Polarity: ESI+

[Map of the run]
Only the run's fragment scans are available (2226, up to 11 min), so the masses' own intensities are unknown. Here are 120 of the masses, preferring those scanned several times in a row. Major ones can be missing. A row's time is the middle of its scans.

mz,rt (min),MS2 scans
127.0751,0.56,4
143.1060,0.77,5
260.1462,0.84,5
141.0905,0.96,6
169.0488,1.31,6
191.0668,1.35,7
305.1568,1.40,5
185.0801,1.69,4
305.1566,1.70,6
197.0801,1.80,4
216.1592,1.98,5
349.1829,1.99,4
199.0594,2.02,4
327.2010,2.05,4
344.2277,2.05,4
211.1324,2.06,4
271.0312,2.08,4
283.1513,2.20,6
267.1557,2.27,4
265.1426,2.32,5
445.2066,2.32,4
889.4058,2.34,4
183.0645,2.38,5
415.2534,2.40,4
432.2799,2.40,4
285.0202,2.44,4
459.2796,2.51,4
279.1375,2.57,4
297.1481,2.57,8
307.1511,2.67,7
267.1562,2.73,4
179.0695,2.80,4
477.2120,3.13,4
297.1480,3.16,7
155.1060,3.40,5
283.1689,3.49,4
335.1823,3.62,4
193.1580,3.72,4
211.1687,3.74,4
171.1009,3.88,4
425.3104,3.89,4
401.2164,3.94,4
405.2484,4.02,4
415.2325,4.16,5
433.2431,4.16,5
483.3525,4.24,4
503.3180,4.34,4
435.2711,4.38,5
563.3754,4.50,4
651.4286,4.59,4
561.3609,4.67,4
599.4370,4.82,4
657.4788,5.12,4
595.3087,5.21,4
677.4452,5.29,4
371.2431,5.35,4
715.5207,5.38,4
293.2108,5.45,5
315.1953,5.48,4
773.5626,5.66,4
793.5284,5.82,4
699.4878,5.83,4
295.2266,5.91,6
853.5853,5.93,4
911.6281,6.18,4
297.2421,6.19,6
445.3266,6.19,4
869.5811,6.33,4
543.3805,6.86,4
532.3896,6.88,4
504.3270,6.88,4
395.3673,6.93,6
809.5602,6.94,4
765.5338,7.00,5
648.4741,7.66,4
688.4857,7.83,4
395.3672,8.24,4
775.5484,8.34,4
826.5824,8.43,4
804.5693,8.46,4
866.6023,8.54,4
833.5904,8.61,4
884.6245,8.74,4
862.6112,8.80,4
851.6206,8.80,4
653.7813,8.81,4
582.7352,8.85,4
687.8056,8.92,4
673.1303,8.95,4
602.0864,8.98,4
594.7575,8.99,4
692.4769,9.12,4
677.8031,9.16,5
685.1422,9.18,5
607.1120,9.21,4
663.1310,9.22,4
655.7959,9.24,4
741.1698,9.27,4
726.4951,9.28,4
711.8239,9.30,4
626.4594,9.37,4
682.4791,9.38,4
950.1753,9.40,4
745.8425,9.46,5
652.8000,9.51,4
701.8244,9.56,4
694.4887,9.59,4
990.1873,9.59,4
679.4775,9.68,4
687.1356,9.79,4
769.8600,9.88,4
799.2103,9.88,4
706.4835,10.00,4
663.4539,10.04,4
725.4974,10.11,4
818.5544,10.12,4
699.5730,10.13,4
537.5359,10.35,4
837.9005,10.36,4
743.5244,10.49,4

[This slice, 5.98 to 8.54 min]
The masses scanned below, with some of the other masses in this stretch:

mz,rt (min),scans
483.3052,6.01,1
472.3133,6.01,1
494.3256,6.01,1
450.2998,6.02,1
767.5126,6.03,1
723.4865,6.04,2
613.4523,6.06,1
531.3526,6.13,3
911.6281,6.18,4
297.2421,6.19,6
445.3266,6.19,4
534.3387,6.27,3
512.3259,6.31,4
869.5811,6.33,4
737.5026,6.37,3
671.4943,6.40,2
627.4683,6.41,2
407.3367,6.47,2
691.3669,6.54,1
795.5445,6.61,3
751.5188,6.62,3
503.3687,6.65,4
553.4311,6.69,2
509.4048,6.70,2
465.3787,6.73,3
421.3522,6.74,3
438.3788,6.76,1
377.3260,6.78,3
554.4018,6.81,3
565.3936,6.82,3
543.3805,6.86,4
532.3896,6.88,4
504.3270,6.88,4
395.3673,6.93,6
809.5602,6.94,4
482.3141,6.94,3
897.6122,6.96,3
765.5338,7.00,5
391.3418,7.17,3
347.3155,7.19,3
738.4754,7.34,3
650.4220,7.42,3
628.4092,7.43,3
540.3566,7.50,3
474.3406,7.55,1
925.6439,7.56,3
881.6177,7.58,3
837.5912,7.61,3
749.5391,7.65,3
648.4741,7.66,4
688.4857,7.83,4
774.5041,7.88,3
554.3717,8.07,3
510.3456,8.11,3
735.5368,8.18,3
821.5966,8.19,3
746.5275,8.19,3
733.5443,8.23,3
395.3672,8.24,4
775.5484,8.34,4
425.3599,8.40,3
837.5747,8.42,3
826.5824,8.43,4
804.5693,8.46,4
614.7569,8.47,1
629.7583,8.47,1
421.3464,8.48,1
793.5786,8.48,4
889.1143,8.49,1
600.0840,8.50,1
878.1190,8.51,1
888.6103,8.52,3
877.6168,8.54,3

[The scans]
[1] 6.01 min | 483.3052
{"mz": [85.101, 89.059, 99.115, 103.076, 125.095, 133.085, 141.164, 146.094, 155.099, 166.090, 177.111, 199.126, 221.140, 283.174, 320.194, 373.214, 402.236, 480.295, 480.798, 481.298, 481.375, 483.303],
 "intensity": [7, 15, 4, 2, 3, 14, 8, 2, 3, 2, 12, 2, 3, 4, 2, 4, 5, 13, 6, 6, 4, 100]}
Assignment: Small ions: 133.085 C6H13O3+, 89.059 C4H9O2+, 85.101 C6H13+. No formula scored well. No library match.

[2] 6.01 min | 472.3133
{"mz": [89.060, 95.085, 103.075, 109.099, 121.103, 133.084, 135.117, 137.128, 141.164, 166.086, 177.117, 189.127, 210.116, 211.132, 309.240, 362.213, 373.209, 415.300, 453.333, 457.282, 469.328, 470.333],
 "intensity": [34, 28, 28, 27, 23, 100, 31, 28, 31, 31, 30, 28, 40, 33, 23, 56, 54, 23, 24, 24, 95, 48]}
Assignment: Small ions: 135.117 C10H15+, 95.085 C7H11+. No formula scored well. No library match.

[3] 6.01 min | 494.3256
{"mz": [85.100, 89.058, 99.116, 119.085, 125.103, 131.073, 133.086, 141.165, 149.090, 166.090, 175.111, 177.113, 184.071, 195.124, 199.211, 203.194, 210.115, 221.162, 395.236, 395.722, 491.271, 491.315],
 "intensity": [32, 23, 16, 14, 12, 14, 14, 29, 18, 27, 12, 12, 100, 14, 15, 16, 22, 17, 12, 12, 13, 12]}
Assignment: Small ions: 119.085 C9H11+, 99.116 C7H15+, 85.100 C6H13+. No formula scored well. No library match.

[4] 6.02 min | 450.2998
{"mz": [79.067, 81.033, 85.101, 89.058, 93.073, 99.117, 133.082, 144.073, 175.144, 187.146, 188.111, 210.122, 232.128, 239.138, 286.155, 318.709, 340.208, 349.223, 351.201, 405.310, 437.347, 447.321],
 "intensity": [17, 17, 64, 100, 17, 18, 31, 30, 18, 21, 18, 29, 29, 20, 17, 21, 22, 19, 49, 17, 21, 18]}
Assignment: Small ions: 99.117 C7H15+, 85.101 C6H13+. No formula scored well. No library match.

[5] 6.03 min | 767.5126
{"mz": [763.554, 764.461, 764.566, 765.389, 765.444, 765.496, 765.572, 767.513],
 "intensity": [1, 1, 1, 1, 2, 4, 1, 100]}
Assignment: Best ion formula, uncertain: C37H76NaO14+. This ion alone may not settle the call.

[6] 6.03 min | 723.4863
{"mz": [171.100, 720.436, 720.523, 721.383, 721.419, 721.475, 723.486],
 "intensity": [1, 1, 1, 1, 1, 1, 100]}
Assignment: Best ion formula, uncertain: C35H72NaO13+. This ion alone may not settle the call.

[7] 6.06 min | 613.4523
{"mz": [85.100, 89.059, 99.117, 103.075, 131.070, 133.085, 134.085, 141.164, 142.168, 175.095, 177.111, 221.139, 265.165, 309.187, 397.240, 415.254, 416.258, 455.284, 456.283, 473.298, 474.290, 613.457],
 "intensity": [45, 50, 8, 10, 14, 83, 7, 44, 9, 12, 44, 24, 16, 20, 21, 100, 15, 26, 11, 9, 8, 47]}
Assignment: Best ion formula, uncertain: C31H65O11+. This ion alone may not settle the call.
Peak assignments:
  85.100 C6H13+
  89.059 C4H9O2+
  99.117 C7H15+
  103.075 C5H11O2+
  131.070 C6H11O3+
  133.085 C6H13O3+
  141.164 C10H21+
  175.095 C8H15O4+
  177.111 C8H17O4+
  455.284 C21H43O10+

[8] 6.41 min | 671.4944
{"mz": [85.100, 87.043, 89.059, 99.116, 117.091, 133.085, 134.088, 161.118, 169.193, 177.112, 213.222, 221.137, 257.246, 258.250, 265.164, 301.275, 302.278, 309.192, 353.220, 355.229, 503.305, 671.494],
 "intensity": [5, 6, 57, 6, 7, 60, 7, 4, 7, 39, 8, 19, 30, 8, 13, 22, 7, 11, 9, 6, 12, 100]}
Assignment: Likely formula C34H70O12 ([M+H]+, ion C34H71O12+). Likely class: Organooxygen compounds.
Peak assignments:
  85.100 C6H13+
  89.059 C4H9O2+
  99.116 C7H15+
  117.091 C6H13O2+
  133.085 C6H13O3+
  177.112 C8H17O4+
  221.137 C10H21O5+
  257.246 C16H33O2+
  265.164 C12H25O6+
  503.305 C22H47O12+
  671.494 precursor
Possible structures for C34H70O12 [M+H]+ (probability):
  CCCCCCCCCCCCOCCOCCOCCOCCOCCOCCOCCOCCOCCOCCOCCO 0.45
  not listed 0.55

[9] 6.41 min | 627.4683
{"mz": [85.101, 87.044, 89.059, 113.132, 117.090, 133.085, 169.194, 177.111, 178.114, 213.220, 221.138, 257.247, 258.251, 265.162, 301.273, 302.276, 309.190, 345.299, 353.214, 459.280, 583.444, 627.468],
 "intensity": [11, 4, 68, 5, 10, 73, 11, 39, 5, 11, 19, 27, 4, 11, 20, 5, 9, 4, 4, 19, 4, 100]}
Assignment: Likely formula C32H66O11 ([M+H]+, ion C32H67O11+). Likely class: Organooxygen compounds.
Peak assignments:
  85.101 C6H13+
  87.044 C4H7O2+
  89.059 C4H9O2+
  113.132 C8H17+
  117.090 C6H13O2+
  133.085 C6H13O3+
  169.194 C12H25+
  177.111 C8H17O4+
  213.220 C14H29O+
  221.138 C10H21O5+
  257.247 C16H33O2+
  265.162 C12H25O6+
  301.273 C18H37O3+
  309.190 C14H29O7+
  345.299 C20H41O4+
  353.214 C16H33O8+
  627.468 precursor
Possible structures for C32H66O11 [M+H]+ (probability):
  CCCCCCCCCCCCOCCOCCOCCOCCOCCOCCOCCOCCOCCOCCO 0.46
  not listed 0.54

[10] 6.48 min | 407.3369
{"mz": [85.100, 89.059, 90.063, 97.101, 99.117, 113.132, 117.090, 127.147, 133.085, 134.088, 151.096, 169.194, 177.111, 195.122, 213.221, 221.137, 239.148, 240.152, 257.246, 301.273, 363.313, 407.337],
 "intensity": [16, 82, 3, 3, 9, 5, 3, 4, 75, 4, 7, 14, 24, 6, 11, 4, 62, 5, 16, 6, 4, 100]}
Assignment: [M+H]+, C22H46O6, CCCCCCCCCCCCOCCOCCOCCOCCOCCO, Laureth-5 [level 2] Chain, branch and double-bond positions are not determined. Compound class: Organooxygen compounds.
Peak assignments:
  85.100 C6H13+
  97.101 C7H13+
  99.117 C7H15+
  113.132 C8H17+
  117.090 C6H13O2+
  127.147 C9H19+
  151.096 C6H15O4+
  169.194 C12H25+
  195.122 C8H19O5+
  239.148 C10H23O6+
  407.337 precursor

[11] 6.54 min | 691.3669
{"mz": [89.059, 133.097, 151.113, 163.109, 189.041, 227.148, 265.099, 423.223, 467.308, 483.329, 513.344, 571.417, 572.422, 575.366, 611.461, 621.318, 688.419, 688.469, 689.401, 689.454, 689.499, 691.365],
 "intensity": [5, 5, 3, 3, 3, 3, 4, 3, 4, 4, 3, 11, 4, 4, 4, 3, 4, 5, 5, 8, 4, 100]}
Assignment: Small ions: 133.097 C5H13N2O2+, 89.059 C4H9O2+. No formula scored well. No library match.

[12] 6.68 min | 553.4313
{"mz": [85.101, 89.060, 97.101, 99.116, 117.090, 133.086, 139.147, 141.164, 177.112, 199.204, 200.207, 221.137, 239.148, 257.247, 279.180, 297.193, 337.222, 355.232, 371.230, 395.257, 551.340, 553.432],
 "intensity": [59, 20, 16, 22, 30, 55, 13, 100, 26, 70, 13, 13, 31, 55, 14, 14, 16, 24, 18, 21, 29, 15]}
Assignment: Likely formula C29H60O9 ([M+H]+, ion C29H61O9+). Likely class: Organooxygen compounds.
Peak assignments:
  85.101 C6H13+
  89.060 C4H9O2+
  97.101 C7H13+
  99.116 C7H15+
  117.090 C6H13O2+
  133.086 C6H13O3+
  139.147 C10H19+
  141.164 C10H21+
  177.112 C8H17O4+
  199.204 C13H27O+
  221.137 C10H21O5+
  239.148 C10H23O6+
  257.247 C16H33O2+
  279.180 C13H27O6+
  337.222 C16H33O7+
  355.232 C16H35O8+
  553.432 precursor
Possible structures for C29H60O9 [M+H]+ (probability):
  CCCCCCCCCCOCC(C)OCC(C)OCC(C)OCCOCCOCCOCCOCCO (in silico) 0.17
  not listed 0.83

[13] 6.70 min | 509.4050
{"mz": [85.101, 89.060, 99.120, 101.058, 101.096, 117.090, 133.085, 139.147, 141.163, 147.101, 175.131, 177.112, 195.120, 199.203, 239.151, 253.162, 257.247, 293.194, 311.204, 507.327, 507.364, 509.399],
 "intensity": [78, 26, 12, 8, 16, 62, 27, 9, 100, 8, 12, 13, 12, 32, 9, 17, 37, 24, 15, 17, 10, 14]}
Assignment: Likely formula C27H56O8 ([M+H]+, ion C27H57O8+). Likely class: Organooxygen compounds.
Peak assignments:
  85.101 C6H13+
  101.096 C6H13O+
  117.090 C6H13O2+
  139.147 C10H19+
  141.163 C10H21+
  147.101 C7H15O3+
  175.131 C9H19O3+
  257.247 C16H33O2+
  293.194 C14H29O6+
  311.204 C14H31O7+
  509.399 precursor
Possible structures for C27H56O8 [M+H]+ (probability):
  CCCCCCCCCCOCC(C)OCC(C)OCC(C)OCCOCCOCCOCCO (in silico) 0.19
  not listed 0.81

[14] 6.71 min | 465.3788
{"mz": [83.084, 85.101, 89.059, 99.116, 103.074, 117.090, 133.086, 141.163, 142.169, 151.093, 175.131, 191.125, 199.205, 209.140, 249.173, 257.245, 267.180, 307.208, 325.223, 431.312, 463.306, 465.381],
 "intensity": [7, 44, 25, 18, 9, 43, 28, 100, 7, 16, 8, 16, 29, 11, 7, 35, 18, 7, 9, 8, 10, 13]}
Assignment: Likely formula C25H52O7 ([M+H]+, ion C25H53O7+). Likely class: Organooxygen compounds.
Peak assignments:
  83.084 C6H11+
  85.101 C6H13+
  99.116 C7H15+
  103.074 C5H11O2+
  117.090 C6H13O2+
  141.163 C10H21+
  175.131 C9H19O3+
  199.205 C13H27O+
  267.180 C12H27O6+
  465.381 precursor
Possible structures for C25H52O7 [M+H]+ (probability):
  CCCCCCCCCCOCC(C)OCC(C)OCC(C)OCCOCCOCCO (in silico) 0.14
  not listed 0.86

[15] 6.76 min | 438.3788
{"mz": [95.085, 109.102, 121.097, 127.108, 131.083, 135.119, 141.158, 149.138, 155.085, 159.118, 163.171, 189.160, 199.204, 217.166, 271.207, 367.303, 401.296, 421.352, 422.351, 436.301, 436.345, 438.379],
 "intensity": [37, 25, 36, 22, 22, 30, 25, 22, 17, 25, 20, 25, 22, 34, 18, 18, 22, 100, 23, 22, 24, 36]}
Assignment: Composition C23H52NO6+; not identified further. This scan alone may not settle the call. Some main peaks are unassigned, so the spectrum may be mixed.

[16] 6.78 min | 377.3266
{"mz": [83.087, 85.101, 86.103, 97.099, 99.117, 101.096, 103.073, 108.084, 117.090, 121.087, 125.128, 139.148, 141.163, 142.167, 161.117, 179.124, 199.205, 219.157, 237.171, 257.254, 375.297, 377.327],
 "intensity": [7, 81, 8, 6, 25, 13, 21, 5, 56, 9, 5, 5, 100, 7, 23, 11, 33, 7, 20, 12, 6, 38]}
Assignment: Likely formula C21H44O5 ([M+H]+, ion C21H45O5+). Likely class: Organooxygen compounds.
Peak assignments:
  85.101 C6H13+
  99.117 C7H15+
  101.096 C6H13O+
  117.090 C6H13O2+
  139.148 C10H19+
  141.163 C10H21+
  161.117 C8H17O3+
  199.205 C13H27O+
  377.327 precursor

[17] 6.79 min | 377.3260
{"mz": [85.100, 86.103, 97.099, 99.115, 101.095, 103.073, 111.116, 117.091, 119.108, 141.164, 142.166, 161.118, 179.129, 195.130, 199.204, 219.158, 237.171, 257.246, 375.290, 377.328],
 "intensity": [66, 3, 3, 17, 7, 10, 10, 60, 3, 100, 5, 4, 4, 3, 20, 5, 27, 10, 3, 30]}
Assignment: Likely formula C21H44O5 ([M+H]+, ion C21H45O5+). Likely class: Organooxygen compounds.
Peak assignments:
  85.100 C6H13+
  101.095 C6H13O+
  111.116 C8H15+
  117.091 C6H13O2+
  141.164 C10H21+
  199.204 C13H27O+
  219.158 C11H23O4+
  257.246 C16H33O2+
  377.328 precursor

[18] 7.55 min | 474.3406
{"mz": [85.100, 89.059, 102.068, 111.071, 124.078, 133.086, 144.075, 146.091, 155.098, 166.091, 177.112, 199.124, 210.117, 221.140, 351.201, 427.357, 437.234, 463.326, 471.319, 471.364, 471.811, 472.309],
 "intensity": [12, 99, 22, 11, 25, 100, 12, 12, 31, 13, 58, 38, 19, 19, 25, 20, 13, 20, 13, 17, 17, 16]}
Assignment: Small ions: 146.091 C5H12N3O2+, 144.075 C5H10N3O2+, 133.086 C6H13O3+, 89.059 C4H9O2+, 85.100 C6H13+. No formula scored well. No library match.

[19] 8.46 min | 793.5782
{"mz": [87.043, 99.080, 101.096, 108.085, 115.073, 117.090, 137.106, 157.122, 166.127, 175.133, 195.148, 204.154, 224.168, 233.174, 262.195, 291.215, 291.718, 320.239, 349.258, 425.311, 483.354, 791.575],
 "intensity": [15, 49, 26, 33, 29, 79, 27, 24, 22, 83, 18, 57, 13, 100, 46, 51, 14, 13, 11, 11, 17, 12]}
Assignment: Small ions: 157.122 C9H17O2+, 137.106 C8H13N2+, 101.096 C6H13O+, 99.080 C6H11O+, 87.043 C4H7O2+. No formula scored well. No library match.

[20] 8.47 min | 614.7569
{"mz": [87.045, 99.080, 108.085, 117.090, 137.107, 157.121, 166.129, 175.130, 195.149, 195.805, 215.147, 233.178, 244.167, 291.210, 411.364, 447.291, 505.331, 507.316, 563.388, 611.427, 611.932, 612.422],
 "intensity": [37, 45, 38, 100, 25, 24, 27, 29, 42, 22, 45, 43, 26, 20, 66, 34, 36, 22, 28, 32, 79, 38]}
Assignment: Small ions: 137.107 C8H13N2+, 99.080 C6H11O+. No formula scored well. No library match.

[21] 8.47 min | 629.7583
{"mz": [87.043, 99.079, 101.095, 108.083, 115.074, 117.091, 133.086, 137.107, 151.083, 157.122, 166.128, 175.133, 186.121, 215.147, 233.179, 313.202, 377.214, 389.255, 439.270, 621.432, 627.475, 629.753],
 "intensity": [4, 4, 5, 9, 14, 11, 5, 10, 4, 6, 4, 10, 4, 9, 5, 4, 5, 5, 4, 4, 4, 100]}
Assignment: Small ions: 157.122 C9H17O2+, 137.107 C8H13N2+, 133.086 C6H13O3+, 117.091 C6H13O2+. No formula scored well. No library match.

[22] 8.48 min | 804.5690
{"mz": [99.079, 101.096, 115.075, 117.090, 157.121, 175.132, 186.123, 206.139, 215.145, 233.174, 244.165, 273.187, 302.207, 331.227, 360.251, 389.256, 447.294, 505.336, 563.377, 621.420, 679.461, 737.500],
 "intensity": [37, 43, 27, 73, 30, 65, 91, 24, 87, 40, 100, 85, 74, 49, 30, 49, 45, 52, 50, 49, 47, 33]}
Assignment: Small ions: 115.075 C6H11O2+, 101.096 C6H13O+. No formula scored well. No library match.

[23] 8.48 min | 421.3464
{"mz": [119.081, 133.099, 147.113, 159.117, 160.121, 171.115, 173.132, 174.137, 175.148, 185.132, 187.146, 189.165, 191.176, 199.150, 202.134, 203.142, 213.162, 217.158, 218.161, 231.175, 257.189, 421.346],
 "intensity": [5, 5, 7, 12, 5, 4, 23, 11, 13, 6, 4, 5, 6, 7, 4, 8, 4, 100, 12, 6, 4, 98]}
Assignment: Best ion formula, uncertain: C30H45O+. This scan alone may not settle the call.
Peak assignments:
  171.115 C13H15+
  173.132 C13H17+
  185.132 C14H17+
  203.142 C14H19O+
  217.158 C15H21O+
  257.189 C18H25O+
  421.346 precursor

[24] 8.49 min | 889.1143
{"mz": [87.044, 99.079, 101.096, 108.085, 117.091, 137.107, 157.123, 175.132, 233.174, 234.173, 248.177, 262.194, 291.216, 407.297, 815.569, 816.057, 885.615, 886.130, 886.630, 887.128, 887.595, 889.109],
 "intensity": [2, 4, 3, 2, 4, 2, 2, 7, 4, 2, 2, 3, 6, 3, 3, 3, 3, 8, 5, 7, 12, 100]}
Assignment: Small ions: 137.107 C8H13N2+, 117.091 C6H13O2+, 101.096 C6H13O+, 87.044 C4H7O2+. No formula scored well. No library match.

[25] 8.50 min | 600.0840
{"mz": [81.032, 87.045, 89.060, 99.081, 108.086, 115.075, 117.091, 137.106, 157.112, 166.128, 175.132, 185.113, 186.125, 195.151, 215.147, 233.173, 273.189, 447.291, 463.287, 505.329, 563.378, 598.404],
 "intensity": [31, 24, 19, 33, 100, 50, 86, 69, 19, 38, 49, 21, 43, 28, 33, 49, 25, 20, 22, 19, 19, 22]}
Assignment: Small ions: 137.106 C8H13N2+, 117.091 C6H13O2+, 115.075 C6H11O2+, 89.060 C4H9O2+. No formula scored well. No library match.

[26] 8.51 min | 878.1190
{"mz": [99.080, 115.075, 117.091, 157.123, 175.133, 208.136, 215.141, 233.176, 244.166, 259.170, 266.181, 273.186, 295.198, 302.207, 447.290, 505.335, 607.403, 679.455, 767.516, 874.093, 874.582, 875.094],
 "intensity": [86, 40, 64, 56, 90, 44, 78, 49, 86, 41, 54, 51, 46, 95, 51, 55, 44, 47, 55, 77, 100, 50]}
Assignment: Small ions: 117.091 C6H13O2+, 115.075 C6H11O2+, 99.080 C6H11O+. No formula scored well. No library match.

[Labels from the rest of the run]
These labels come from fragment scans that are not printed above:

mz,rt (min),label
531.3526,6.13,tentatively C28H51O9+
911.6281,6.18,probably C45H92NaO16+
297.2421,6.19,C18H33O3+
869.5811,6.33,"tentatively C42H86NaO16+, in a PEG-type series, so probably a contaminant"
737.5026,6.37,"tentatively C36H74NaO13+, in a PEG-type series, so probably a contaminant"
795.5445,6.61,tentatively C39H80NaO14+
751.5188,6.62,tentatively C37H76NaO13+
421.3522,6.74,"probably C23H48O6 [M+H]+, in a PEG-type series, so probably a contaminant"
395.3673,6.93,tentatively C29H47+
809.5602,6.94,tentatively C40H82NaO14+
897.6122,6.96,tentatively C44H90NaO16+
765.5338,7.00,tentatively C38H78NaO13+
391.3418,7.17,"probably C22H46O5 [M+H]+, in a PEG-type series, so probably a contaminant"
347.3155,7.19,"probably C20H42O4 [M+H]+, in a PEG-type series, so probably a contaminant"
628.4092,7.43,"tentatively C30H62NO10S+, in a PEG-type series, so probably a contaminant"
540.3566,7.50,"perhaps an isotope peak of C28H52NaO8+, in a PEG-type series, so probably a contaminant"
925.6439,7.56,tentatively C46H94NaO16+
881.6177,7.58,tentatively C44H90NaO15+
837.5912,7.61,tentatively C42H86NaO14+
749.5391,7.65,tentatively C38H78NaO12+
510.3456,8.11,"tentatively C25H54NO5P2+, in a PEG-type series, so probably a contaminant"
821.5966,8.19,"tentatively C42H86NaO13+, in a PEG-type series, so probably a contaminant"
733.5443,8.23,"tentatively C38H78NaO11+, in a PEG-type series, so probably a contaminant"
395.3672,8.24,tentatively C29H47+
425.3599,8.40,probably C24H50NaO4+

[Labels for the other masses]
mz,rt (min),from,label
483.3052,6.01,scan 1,unknown
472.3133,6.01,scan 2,unknown
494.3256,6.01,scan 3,unknown
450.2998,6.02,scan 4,unknown
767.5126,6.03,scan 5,"tentatively C37H76NaO14+, in a PEG-type series, so probably a contaminant"
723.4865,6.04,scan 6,"tentatively C35H72NaO13+, in a PEG-type series, so probably a contaminant"
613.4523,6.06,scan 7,tentatively C31H65O11+
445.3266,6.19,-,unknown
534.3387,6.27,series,"likely an ethoxylated polymer, in a series with steps of C2H4O"
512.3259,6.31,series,"likely an ethoxylated polymer, in a series with steps of C2H4O"
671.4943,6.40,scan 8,"probably C34H70O12 [M+H]+, in a PEG-type series, so probably a contaminant"
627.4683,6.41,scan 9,"probably C32H66O11 [M+H]+, in a PEG-type series, so probably a contaminant"
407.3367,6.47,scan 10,"putatively Laureth-5 or an isomer, C22H46O6 [M+H]+, usually a lab contaminant"
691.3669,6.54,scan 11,unknown
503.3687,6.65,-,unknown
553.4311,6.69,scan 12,"probably C29H60O9 [M+H]+, in a PEG-type series, so probably a contaminant"
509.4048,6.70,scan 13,"probably C27H56O8 [M+H]+, in a PEG-type series, so probably a contaminant"
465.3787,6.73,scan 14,"probably C25H52O7 [M+H]+, in a PEG-type series, so probably a contaminant"
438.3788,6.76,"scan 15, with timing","probably [M+NH4]+ of the molecule that gives 421.3522 (C23H48O6), in a PEG-type series, so probably a contaminant"
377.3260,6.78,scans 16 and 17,"probably C21H44O5 [M+H]+, in a PEG-type series, so probably a contaminant"
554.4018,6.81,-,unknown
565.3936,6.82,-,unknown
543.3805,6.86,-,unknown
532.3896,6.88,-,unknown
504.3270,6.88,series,"likely an ethoxylated polymer, in a series with steps of C2H4O"
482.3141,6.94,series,"likely an ethoxylated polymer, in a series with steps of C2H4O"
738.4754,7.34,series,"likely an ethoxylated polymer, in a series with steps of C2H4O"
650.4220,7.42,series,"likely an ethoxylated polymer, in a series with steps of C2H4O"
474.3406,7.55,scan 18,unknown
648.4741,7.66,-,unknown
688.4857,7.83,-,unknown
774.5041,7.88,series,"likely an ethoxylated polymer, in a series with steps of C2H4O"
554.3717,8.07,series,"likely an ethoxylated polymer, in a series with steps of C2H4O"
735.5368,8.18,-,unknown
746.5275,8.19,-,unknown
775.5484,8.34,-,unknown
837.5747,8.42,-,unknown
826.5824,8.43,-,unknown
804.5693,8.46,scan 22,unknown
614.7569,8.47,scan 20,unknown
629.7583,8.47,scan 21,unknown
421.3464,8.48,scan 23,tentatively C30H45O+
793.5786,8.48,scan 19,unknown
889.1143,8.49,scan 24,unknown
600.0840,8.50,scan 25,unknown
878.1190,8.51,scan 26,unknown
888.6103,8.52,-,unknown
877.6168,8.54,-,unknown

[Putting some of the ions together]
- At 6.74 min, 2 masses probably come from one molecule, C23H48O6, in a PEG-type series, so probably a contaminant: 421.3522 [M+H]+ and 438.3788 [M+NH4]+.